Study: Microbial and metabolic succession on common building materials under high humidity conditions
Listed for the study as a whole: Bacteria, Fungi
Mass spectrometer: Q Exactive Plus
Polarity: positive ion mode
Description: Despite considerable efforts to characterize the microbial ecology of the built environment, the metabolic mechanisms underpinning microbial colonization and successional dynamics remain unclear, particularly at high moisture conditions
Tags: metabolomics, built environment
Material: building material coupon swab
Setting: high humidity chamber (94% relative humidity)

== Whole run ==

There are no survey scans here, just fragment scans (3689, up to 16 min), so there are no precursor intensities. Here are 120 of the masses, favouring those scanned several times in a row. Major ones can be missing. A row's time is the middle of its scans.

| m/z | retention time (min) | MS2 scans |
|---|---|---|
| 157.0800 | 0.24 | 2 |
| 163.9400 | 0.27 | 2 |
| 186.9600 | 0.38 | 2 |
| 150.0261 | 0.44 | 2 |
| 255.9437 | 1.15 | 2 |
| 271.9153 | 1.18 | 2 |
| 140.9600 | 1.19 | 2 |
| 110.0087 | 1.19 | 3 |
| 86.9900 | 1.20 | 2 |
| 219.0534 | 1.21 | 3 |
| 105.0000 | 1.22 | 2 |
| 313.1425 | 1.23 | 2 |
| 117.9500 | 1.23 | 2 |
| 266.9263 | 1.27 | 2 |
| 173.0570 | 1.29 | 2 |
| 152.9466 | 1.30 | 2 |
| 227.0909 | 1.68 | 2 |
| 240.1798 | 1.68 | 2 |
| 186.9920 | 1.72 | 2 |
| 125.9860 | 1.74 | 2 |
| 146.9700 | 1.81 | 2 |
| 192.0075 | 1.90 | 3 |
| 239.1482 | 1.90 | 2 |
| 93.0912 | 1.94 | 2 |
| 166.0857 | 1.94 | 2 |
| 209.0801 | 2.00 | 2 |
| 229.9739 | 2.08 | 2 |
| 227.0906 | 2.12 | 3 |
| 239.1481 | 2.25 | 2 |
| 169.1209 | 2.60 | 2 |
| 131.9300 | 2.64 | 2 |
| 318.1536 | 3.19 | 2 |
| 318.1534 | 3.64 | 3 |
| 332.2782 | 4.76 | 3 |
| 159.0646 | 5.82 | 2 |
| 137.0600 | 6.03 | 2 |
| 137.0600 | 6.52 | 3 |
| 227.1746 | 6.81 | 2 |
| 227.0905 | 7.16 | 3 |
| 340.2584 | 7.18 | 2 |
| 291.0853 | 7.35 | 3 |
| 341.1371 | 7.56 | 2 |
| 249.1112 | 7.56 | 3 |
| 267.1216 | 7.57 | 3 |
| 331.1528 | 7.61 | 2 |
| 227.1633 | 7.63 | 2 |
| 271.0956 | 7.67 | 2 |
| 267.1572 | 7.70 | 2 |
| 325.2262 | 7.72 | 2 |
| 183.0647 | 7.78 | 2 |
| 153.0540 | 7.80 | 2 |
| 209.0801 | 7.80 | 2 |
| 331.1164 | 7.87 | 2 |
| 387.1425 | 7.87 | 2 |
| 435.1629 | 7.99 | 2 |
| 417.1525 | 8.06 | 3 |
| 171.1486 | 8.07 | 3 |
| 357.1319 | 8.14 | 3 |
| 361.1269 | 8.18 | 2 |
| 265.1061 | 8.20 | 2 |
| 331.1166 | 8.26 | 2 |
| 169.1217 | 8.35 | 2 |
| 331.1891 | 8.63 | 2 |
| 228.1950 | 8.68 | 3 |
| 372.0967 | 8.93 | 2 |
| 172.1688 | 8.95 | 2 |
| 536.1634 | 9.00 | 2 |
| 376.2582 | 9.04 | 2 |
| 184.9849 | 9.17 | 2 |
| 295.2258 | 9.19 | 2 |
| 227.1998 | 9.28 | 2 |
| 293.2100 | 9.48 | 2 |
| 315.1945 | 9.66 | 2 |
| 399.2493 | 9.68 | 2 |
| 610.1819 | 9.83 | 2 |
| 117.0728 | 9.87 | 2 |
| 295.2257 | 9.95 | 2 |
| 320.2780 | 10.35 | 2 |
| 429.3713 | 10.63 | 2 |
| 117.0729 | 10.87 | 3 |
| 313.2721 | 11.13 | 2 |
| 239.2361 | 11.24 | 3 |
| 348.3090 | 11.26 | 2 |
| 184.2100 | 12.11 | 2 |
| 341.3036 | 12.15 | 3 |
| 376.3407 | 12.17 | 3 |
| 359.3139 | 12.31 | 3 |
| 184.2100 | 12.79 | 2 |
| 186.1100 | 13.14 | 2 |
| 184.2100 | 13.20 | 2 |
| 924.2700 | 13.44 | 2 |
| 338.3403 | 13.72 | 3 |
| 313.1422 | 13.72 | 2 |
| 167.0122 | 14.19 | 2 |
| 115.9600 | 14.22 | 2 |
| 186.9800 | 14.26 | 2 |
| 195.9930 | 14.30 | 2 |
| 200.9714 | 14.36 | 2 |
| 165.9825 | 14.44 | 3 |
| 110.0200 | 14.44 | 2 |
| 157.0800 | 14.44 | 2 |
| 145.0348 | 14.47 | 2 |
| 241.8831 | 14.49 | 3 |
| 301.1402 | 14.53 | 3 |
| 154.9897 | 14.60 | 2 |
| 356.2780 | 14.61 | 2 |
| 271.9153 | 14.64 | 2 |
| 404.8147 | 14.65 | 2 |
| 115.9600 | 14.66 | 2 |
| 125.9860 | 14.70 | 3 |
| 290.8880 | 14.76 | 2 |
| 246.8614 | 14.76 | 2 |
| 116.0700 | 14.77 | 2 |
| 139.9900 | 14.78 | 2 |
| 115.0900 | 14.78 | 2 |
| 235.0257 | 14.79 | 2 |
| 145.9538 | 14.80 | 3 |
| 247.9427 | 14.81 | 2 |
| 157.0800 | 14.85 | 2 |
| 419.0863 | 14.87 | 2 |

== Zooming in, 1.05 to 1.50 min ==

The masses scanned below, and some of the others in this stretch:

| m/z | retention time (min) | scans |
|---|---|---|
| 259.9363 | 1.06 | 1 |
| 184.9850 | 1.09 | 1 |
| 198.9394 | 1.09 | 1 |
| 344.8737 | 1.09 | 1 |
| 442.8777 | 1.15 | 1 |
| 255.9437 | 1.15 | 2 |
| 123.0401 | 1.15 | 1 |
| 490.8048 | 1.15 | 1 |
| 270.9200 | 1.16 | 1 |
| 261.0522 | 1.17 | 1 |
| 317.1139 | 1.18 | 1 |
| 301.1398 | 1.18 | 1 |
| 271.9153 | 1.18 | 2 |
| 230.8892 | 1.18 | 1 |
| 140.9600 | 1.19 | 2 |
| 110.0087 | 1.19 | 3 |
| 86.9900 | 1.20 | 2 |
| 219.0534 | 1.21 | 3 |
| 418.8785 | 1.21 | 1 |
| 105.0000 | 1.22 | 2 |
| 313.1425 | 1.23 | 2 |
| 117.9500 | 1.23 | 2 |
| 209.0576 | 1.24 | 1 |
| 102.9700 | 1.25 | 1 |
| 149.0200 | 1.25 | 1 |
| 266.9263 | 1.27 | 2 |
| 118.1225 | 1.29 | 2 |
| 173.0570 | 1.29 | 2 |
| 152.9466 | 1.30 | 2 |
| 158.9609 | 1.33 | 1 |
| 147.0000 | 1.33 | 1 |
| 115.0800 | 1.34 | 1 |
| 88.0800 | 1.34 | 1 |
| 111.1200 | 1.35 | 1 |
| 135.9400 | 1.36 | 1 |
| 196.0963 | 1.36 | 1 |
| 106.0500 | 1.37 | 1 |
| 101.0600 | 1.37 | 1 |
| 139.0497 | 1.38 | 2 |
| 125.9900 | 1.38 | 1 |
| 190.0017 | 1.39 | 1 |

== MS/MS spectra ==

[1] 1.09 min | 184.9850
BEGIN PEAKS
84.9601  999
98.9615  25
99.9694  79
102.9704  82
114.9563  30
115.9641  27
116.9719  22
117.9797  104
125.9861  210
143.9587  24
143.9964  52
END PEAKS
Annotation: Reads as inorganic or metal-containing ion.

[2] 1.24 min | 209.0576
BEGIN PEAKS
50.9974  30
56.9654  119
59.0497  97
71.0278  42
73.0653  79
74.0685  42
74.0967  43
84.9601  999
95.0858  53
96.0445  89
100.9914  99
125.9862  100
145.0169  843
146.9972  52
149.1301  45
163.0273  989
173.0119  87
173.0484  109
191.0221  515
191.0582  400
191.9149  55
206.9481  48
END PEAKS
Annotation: Low-mass fragments fit 95.0858 C7H11+, 73.0653 C4H9O+, 59.0497 C3H7O+.

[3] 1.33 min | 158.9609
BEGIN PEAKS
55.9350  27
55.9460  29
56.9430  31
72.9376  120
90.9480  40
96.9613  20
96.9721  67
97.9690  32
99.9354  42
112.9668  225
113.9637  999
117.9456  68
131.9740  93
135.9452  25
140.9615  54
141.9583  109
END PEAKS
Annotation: Reads as inorganic or metal-containing ion.

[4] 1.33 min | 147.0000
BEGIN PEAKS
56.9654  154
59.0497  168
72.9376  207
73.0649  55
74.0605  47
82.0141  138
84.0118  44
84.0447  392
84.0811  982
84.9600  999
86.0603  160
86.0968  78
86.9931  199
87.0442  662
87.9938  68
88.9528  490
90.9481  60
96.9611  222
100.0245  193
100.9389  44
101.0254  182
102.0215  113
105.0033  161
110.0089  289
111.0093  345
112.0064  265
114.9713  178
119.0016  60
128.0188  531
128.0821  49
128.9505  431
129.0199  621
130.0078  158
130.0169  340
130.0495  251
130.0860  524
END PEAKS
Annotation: No annotation.

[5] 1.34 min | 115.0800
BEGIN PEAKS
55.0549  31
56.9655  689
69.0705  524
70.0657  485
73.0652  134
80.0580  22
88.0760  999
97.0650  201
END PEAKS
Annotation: Not annotated.

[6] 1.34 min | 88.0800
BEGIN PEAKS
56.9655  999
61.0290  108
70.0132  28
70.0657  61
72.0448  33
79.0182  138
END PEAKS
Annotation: Unknown.

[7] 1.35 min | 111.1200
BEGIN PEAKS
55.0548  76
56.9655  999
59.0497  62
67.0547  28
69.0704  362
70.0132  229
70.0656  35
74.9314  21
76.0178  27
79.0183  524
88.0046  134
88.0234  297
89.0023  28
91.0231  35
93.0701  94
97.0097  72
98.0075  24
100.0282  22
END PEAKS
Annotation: Unknown.

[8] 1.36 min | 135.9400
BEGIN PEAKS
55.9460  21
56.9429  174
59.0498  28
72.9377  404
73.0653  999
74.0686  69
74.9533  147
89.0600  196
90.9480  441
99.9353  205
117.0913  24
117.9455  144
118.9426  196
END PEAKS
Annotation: Unassigned.

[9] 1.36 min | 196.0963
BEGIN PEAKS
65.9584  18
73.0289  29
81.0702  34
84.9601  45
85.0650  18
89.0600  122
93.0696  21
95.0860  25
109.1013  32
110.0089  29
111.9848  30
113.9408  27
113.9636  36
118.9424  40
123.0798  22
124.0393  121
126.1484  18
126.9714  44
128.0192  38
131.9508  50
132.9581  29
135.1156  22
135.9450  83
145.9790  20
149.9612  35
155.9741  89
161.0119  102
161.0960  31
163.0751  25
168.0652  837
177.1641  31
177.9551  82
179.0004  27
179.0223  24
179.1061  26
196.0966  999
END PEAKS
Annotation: Mass differences fit C2H4 to 168.0652. C10H14NO3+; most likely C10H14NO3 as [M]+. No structure assigned.
Chance of each structure for C10H14NO3 [M]+: CCOC(=O)c1ccc[n+](CCO)c1 (in silico), p=13% | CCOC(=O)c1cc[n+](CCO)cc1 (in silico), p=7% | something else, p=80%

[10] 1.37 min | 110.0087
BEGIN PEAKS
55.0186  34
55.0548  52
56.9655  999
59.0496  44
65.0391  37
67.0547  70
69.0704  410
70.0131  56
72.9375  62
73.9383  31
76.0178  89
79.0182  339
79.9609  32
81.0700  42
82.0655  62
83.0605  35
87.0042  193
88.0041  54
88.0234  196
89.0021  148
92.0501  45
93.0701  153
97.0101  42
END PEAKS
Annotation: Not annotated.

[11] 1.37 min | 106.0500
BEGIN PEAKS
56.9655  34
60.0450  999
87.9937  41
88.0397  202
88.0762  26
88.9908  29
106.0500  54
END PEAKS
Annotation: Mass differences fit H2O to 88.0397, CH2O2 to 60.0450. Fragment formulas: 88.0397 C3H6NO2+, 60.0450 C2H6NO+. [M+H]+ of C3H7NO3, probably SERINE, NC(CO)C(=O)O. Class: Carboxylic acids and derivatives.
Chance of each structure for C3H7NO3 [M+H]+: SERINE, NC(CO)C(=O)O, p=83% | something else, p=17%

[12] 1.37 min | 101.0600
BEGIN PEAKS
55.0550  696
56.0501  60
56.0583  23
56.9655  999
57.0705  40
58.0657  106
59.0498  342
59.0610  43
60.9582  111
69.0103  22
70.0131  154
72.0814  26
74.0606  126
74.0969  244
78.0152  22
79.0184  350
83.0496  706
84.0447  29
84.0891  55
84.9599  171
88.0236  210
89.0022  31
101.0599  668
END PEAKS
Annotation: Mass differences fit H2O to 83.0496, C2H2O to 59.0498, CH2O2 to 55.0550. C5H9O2+; most likely C5H8O2 as [M+H]+. No structure assigned.

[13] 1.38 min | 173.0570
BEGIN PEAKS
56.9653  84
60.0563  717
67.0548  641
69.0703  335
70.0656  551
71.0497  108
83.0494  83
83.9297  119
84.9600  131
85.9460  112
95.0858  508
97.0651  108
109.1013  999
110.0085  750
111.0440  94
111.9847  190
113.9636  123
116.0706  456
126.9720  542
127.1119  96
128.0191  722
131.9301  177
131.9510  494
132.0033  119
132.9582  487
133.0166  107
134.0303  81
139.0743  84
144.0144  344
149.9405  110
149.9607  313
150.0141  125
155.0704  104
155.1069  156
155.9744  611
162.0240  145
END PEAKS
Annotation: Low-mass fragments fit 97.0651 C6H9O+, 71.0497 C4H7O+, 70.0656 C4H8N+, 69.0703 C5H9+, 67.0548 C5H7+. Often a marker: 70.0656 (proline immonium); isomers are possible.

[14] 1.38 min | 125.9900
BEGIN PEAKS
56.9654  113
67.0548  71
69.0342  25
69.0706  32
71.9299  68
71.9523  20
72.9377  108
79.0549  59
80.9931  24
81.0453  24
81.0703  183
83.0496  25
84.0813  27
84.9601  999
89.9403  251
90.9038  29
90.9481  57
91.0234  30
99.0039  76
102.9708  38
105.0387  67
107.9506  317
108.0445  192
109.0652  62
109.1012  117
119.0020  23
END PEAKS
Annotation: Reads as inorganic or metal-containing ion.

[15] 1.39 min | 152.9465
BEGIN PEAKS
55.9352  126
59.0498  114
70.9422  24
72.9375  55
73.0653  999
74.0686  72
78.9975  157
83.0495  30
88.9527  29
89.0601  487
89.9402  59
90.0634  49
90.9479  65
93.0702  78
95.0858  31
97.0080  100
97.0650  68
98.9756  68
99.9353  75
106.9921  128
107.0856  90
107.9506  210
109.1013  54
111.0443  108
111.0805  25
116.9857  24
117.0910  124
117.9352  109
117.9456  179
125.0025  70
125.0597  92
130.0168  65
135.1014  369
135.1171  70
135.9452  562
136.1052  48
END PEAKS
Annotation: No confident match or formula.

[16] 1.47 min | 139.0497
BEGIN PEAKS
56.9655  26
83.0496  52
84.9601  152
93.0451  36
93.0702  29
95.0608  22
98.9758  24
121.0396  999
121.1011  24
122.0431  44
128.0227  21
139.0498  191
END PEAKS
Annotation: Mass differences fit H2O to 121.0396. C6H7N2O2+; most likely C6H6N2O2 as [M+H]+. No structure assigned. A better scan would help confirm this.
Chance of each structure for C6H6N2O2 [M+H]+: Urocanic acid, O=C(O)C=Cc1cnc[nH]1, p=23% | 2-aminonicotinic acid, Nc1ncccc1C(=O)O, p=9% | Nicoxamat, O=C(NO)c1cccnc1, p=6% | something else, p=62%

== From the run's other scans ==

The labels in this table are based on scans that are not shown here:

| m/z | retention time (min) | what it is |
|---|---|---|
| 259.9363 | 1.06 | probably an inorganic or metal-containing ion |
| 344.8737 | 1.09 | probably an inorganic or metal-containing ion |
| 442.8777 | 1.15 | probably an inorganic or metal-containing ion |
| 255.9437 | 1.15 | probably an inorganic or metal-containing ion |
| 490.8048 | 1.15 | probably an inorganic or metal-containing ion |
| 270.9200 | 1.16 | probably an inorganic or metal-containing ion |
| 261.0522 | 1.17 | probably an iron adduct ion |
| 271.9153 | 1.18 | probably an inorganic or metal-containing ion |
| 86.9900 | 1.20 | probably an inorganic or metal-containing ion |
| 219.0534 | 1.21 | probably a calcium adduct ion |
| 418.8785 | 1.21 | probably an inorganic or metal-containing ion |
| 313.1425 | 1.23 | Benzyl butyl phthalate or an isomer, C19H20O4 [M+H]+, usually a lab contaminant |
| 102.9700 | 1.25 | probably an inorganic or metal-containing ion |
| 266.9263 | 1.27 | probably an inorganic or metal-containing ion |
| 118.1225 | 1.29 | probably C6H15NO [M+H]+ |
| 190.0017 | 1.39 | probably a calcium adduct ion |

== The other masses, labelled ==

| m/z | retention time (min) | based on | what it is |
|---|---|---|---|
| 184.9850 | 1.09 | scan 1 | probably an inorganic or metal-containing ion |
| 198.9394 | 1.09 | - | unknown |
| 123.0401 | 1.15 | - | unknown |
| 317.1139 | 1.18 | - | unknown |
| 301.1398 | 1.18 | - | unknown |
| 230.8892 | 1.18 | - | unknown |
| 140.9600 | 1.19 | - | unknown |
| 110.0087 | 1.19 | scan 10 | unknown |
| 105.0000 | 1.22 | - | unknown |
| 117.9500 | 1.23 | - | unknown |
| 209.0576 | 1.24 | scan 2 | unknown |
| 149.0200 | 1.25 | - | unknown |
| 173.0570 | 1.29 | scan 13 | unknown |
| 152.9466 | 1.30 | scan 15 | unknown |
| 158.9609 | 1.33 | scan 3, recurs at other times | probably an inorganic or metal-containing ion (perhaps background, or a peak's tail) |
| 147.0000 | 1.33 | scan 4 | unknown |
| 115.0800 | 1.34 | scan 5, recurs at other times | unknown (perhaps background, or a peak's tail) |
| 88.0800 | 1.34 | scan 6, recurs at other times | unknown (perhaps background, or a peak's tail) |
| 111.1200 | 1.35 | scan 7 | unknown |
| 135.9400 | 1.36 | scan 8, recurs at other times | unknown (perhaps background, or a peak's tail) |
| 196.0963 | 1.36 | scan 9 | probably C10H14NO3 [M]+ |
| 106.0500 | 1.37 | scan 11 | likely SERINE, C3H7NO3 [M+H]+ |
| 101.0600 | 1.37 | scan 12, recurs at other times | probably C5H8O2 [M+H]+ (perhaps background, or a peak's tail) |
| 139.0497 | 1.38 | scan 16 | probably C6H6N2O2 [M+H]+ |
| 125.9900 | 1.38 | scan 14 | probably an inorganic or metal-containing ion |